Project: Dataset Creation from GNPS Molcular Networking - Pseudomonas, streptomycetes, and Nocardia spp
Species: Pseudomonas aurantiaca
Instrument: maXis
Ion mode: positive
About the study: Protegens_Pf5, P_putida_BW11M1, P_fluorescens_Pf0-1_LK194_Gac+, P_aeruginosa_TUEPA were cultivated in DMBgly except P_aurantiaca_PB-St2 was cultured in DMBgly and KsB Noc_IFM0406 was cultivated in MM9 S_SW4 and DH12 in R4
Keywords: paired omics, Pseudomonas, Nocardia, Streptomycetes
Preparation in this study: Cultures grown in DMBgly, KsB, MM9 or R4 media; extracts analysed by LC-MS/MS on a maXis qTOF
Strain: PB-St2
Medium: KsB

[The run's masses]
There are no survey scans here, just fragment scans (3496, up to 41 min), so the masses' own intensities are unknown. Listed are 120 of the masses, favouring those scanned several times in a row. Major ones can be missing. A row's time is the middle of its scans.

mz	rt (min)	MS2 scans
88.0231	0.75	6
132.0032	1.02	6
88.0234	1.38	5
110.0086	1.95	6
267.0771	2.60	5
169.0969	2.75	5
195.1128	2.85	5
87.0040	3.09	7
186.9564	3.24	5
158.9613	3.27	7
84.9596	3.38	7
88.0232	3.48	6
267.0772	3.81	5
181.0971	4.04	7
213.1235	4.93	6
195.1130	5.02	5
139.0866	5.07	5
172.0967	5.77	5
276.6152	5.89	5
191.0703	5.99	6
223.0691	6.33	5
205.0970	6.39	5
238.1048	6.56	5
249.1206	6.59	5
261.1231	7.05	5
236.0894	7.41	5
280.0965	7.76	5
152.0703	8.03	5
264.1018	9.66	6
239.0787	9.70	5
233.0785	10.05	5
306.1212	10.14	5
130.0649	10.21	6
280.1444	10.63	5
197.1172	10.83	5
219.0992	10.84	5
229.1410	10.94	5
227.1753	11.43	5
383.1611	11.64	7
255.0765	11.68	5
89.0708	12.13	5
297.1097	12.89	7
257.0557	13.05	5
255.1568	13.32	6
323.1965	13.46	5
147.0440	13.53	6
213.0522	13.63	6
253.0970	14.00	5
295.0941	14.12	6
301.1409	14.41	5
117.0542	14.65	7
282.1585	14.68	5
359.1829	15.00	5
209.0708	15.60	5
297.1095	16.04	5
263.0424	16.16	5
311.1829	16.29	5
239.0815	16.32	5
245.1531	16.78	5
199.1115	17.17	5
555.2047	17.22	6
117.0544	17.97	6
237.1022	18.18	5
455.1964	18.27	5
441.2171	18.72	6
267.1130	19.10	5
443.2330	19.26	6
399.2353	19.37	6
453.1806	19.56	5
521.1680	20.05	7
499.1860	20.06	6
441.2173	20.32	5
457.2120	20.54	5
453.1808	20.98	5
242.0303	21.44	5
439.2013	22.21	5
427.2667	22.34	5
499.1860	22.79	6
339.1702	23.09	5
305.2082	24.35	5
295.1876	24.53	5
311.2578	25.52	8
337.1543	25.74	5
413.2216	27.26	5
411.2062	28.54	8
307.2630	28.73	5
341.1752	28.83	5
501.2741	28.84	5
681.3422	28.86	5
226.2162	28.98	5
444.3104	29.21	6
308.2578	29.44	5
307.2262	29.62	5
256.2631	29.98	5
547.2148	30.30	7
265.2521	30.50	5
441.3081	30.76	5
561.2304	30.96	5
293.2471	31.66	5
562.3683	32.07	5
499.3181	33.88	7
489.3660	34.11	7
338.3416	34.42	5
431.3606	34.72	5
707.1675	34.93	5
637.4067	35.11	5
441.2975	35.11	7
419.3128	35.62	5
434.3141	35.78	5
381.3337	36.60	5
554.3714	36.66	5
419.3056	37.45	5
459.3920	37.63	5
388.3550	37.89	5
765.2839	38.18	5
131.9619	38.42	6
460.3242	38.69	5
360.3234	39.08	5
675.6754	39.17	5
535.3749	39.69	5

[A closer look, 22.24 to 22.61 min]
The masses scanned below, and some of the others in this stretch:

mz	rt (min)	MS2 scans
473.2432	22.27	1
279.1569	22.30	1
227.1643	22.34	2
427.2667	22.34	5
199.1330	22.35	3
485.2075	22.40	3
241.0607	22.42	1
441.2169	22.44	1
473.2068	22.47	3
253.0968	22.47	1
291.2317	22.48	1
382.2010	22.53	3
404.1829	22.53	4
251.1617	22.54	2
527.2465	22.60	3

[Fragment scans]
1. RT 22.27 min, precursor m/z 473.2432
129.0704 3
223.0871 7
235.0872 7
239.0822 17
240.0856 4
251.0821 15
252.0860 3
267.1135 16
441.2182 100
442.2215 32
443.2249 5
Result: Ion formula probably C29H33N2O4+. (p = 0.57).
Peak formulas, by exact mass: 223.0871: C14H11N2O+; 235.0872: C15H11N2O+; 239.0822: C14H11N2O2+; 251.0821: C15H11N2O2+; 267.1135: C16H15N2O2+; 441.2182: C28H29N2O3+ (CH4O lost)

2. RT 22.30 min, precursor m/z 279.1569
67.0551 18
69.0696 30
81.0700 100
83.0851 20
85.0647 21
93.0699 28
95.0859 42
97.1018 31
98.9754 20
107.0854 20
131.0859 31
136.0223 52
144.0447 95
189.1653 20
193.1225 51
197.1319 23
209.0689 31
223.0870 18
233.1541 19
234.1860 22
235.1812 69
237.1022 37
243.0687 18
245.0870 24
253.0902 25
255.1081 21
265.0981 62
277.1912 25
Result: Fragments with one fitting formula: 107.0854 C8H11+, 97.1018 C7H13+, 95.0859 C7H11+, 93.0699 C7H9+, 85.0647 C5H9O+, 83.0851 C6H11+, 81.0700 C6H9+, 69.0696 C5H9+. No confident formula. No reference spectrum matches.

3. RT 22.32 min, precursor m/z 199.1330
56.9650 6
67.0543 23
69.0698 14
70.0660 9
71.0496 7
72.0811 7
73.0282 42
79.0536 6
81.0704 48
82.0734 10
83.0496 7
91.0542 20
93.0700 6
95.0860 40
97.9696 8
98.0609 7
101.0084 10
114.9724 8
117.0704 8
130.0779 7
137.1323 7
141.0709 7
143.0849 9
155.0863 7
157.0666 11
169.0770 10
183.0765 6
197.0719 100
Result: Fragments with one fitting formula: 137.1323 C10H17+, 95.0860 C7H11+, 93.0700 C7H9+, 83.0496 C5H7O+, 81.0704 C6H9+, 73.0282 C3H5O2+, 71.0496 C4H7O+, 69.0698 C5H9+, 67.0543 C5H7+. No confident formula. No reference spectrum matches.

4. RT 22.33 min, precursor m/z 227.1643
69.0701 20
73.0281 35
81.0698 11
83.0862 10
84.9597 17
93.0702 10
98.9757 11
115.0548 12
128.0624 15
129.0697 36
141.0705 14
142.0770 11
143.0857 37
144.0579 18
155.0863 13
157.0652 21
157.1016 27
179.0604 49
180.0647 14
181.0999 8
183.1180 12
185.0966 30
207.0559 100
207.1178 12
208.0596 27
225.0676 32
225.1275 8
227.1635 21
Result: Ion formula probably C13H23O3+. The call may need more than this one scan. Some main peaks are unassigned, so the spectrum may be mixed.

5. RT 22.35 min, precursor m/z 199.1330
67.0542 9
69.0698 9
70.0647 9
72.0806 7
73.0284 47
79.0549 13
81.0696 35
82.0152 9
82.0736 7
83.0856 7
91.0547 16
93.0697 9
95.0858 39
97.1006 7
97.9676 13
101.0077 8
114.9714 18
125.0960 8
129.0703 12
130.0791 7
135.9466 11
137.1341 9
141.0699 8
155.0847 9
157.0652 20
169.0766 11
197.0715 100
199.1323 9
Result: Ion formula probably C11H19O3+. The call may need more than this one scan.

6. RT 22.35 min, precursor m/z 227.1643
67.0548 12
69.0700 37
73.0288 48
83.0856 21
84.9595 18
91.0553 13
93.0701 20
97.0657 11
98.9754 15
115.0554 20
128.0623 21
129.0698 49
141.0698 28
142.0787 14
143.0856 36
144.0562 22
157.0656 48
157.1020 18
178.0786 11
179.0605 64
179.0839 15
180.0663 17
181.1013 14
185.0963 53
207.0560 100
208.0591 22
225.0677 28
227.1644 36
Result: Ion formula probably C13H23O3+. The call may need more than this one scan. Some main peaks are unassigned, so the spectrum may be mixed.

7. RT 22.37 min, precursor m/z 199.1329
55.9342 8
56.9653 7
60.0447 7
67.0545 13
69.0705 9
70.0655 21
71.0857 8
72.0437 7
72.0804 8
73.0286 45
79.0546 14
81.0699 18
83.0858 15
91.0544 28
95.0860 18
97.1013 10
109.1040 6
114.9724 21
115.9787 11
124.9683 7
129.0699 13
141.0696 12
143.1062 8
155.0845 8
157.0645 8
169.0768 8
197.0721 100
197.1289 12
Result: Fragments with one fitting formula: 97.1013 C7H13+, 95.0860 C7H11+, 83.0858 C6H11+, 81.0699 C6H9+, 79.0546 C6H7+, 73.0286 C3H5O2+, 71.0857 C5H11+, 69.0705 C5H9+, 67.0545 C5H7+. No confident formula. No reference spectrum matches.

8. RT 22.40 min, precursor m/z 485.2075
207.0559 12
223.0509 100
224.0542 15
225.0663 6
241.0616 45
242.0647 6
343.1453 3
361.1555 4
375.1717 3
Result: Tentative formulas, best first: C19H38N2O8PS+, score 0.10. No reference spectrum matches.

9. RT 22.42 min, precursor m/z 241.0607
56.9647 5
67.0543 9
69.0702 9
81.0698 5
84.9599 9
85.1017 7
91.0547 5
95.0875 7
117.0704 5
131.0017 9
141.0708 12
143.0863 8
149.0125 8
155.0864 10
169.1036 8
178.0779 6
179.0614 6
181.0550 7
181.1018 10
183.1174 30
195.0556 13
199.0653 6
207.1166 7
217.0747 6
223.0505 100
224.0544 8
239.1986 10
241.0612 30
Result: C13H9N2O3+; most likely C13H8N2O3 as [M+H]+. No structure assigned. (p = 0.84).
Peak formulas, by exact mass: 141.0708: C11H9+ (C2N2O3 lost); 179.0614: C12H7N2+ (CH2O3 lost); 195.0556: C12H7N2O+ (CH2O2 lost); 223.0505: C13H7N2O2+ (H2O lost); 241.0612: C13H9N2O3+ (precursor)

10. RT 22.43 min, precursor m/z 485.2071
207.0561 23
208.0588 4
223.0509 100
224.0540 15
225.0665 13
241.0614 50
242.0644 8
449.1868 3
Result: Tentative formulas, best first: C19H38N2O8PS+, score 0.15. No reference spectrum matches.

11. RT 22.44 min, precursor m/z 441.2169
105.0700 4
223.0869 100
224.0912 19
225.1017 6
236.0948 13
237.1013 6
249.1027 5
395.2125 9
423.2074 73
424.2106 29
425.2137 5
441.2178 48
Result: C28H29N2O3+; most likely C28H28N2O3 as [M+H]+. No structure assigned. (p = 0.77).
Peak formulas, by exact mass: 105.0700: C8H9+; 223.0869: C14H11N2O+; 236.0948: C15H12N2O+•; 249.1027: C16H13N2O+; 395.2125: C27H27N2O+ (CH2O2 lost); 423.2074: C28H27N2O2+ (H2O lost); 441.2178: C28H29N2O3+ (precursor)

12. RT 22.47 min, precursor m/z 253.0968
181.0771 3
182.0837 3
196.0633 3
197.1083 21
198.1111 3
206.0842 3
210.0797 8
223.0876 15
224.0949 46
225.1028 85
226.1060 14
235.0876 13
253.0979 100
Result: C15H13N2O2+; most likely C15H12N2O2 as [M+H]+. No structure assigned. (p = 0.97).
Peak formulas, by exact mass: 197.1083: C13H13N2+ (C2O2 lost); 223.0876: C14H11N2O+ (CH2O lost); 224.0949: C14H12N2O+•; 225.1028: C14H13N2O+ (CO lost); 235.0876: C15H11N2O+ (H2O lost); 253.0979: C15H13N2O2+ (precursor)

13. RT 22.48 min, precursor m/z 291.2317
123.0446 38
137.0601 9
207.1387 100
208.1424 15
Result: Composition C19H31O2+; not identified further. (p = 0.99).
Peak formulas, by exact mass: 123.0446: C7H7O2+; 137.0601: C8H9O2+; 207.1387: C13H19O2+ (C6H12 lost)

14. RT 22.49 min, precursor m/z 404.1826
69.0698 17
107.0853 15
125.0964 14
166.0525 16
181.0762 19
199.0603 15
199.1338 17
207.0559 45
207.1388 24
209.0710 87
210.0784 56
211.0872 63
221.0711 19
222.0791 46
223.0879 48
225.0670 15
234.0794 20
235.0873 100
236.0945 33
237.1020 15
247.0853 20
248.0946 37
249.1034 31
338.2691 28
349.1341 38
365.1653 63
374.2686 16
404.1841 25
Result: Composition C23H27NNaO4+; not identified further. Another ion of the same compound would help confirm this. Some main peaks are unassigned, so the spectrum may be mixed.

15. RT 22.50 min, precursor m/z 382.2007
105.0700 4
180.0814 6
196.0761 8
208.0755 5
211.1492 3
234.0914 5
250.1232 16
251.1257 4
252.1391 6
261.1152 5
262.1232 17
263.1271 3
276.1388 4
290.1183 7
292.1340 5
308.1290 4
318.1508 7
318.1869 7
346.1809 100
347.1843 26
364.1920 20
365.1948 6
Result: Composition C23H28NO4+; not identified further. (p = 0.97).
Peak formulas, by exact mass: 105.0700: C8H9+; 180.0814: C13H10N+; 196.0761: C13H10NO+; 208.0755: C14H10NO+; 234.0914: C16H12NO+; 250.1232: C17H16NO+; 252.1391: C17H18NO+; 262.1232: C18H16NO+; 276.1388: C19H18NO+; 292.1340: C19H18NO2+ (C4H10O2 lost); 308.1290: C19H18NO3+ (C4H10O lost); 318.1508: C21H20NO2+; 318.1869: C22H24NO+ (CH2O2 + H2O lost); 346.1809: C23H24NO2+ (2 H2O lost); 364.1920: C23H26NO3+ (H2O lost)

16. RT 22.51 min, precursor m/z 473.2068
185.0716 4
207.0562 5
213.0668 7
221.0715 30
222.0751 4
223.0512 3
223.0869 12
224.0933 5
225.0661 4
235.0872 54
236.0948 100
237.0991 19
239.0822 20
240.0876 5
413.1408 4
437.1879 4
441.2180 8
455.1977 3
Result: C28H29N2O5+; most likely C28H28N2O5 as [M+H]+. No structure assigned. (p = 0.97).
Peak formulas, by exact mass: 207.0562: C13H7N2O+; 213.0668: C12H9N2O2+; 221.0715: C14H9N2O+; 223.0869: C14H11N2O+; 225.0661: C13H9N2O2+; 235.0872: C15H11N2O+; 236.0948: C15H12N2O+•; 239.0822: C14H11N2O2+; 413.1408: C26H21O5+ (C2H8N2 lost)

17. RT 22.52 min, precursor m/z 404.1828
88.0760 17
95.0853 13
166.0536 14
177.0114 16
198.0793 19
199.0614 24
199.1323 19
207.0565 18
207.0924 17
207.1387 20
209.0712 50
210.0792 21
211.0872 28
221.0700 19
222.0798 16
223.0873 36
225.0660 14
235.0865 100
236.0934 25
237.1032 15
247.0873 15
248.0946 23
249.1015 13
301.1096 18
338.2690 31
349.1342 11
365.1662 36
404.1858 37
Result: Composition C23H27NNaO4+; not identified further. Another ion of the same compound would help confirm this. Some main peaks are unassigned, so the spectrum may be mixed.

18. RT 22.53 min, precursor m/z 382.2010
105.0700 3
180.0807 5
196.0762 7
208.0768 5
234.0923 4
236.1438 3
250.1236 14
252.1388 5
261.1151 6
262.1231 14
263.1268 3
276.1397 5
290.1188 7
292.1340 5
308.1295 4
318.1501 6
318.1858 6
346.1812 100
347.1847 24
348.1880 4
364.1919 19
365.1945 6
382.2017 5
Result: Composition C23H28NO4+; not identified further. (p = 0.97).
Peak formulas, by exact mass: 180.0807: C13H10N+; 196.0762: C13H10NO+; 208.0768: C14H10NO+; 234.0923: C16H12NO+; 250.1236: C17H16NO+; 252.1388: C17H18NO+; 262.1231: C18H16NO+; 276.1397: C19H18NO+; 292.1340: C19H18NO2+ (C4H10O2 lost); 308.1295: C19H18NO3+ (C4H10O lost); 318.1501: C21H20NO2+; 318.1858: C22H24NO+ (CH2O2 + H2O lost); 346.1812: C23H24NO2+ (2 H2O lost); 364.1919: C23H26NO3+ (H2O lost); 382.2017: C23H28NO4+ (precursor)

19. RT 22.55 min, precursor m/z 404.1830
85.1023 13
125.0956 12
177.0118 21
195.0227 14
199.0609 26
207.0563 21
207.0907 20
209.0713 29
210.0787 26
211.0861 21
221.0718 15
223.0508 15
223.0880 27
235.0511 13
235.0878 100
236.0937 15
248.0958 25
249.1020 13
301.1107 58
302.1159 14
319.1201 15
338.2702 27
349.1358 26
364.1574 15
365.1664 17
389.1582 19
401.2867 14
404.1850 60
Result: Composition C23H27NNaO4+; not identified further. Another ion of the same compound would help confirm this. Some main peaks are unassigned, so the spectrum may be mixed.

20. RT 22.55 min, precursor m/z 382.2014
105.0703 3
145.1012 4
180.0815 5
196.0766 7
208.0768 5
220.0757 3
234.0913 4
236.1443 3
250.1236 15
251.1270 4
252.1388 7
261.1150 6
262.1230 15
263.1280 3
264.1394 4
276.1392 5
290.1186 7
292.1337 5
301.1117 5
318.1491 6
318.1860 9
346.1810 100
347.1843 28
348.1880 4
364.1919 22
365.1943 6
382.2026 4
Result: Composition C23H28NO4+; not identified further. (p = 0.97).
Peak formulas, by exact mass: 180.0815: C13H10N+; 196.0766: C13H10NO+; 208.0768: C14H10NO+; 234.0913: C16H12NO+; 250.1236: C17H16NO+; 252.1388: C17H18NO+; 262.1230: C18H16NO+; 276.1392: C19H18NO+; 292.1337: C19H18NO2+ (C4H10O2 lost); 318.1491: C21H20NO2+; 318.1860: C22H24NO+ (CH2O2 + H2O lost); 346.1810: C23H24NO2+ (2 H2O lost); 364.1919: C23H26NO3+ (H2O lost); 382.2026: C23H28NO4+ (precursor)

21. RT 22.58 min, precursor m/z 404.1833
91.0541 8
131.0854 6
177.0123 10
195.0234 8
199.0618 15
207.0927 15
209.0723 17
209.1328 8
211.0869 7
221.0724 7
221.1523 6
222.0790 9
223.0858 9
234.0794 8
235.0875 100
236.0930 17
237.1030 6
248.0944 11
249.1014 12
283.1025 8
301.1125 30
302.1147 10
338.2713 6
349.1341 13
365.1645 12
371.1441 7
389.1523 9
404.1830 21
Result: Composition C23H27NNaO4+; not identified further. Another ion of the same compound would help confirm this. Some main peaks are unassigned, so the spectrum may be mixed.

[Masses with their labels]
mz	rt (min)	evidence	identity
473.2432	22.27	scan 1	tentatively C29H33N2O4+
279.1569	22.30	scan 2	unknown
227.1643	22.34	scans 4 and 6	tentatively C13H23O3+ (the spectrum may be mixed)
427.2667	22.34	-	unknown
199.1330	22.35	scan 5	tentatively C11H19O3+
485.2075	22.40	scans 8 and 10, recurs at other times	unknown (perhaps background, or a peak's tail)
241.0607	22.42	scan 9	probably C13H8N2O3 [M+H]+
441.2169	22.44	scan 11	probably C28H28N2O3 [M+H]+
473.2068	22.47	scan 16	probably C28H28N2O5 [M+H]+
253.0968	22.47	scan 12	probably C15H12N2O2 [M+H]+
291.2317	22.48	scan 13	C19H31O2+
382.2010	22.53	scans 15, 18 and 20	C23H28NO4+
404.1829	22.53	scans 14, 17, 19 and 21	probably C23H27NNaO4+ (the spectrum may be mixed)
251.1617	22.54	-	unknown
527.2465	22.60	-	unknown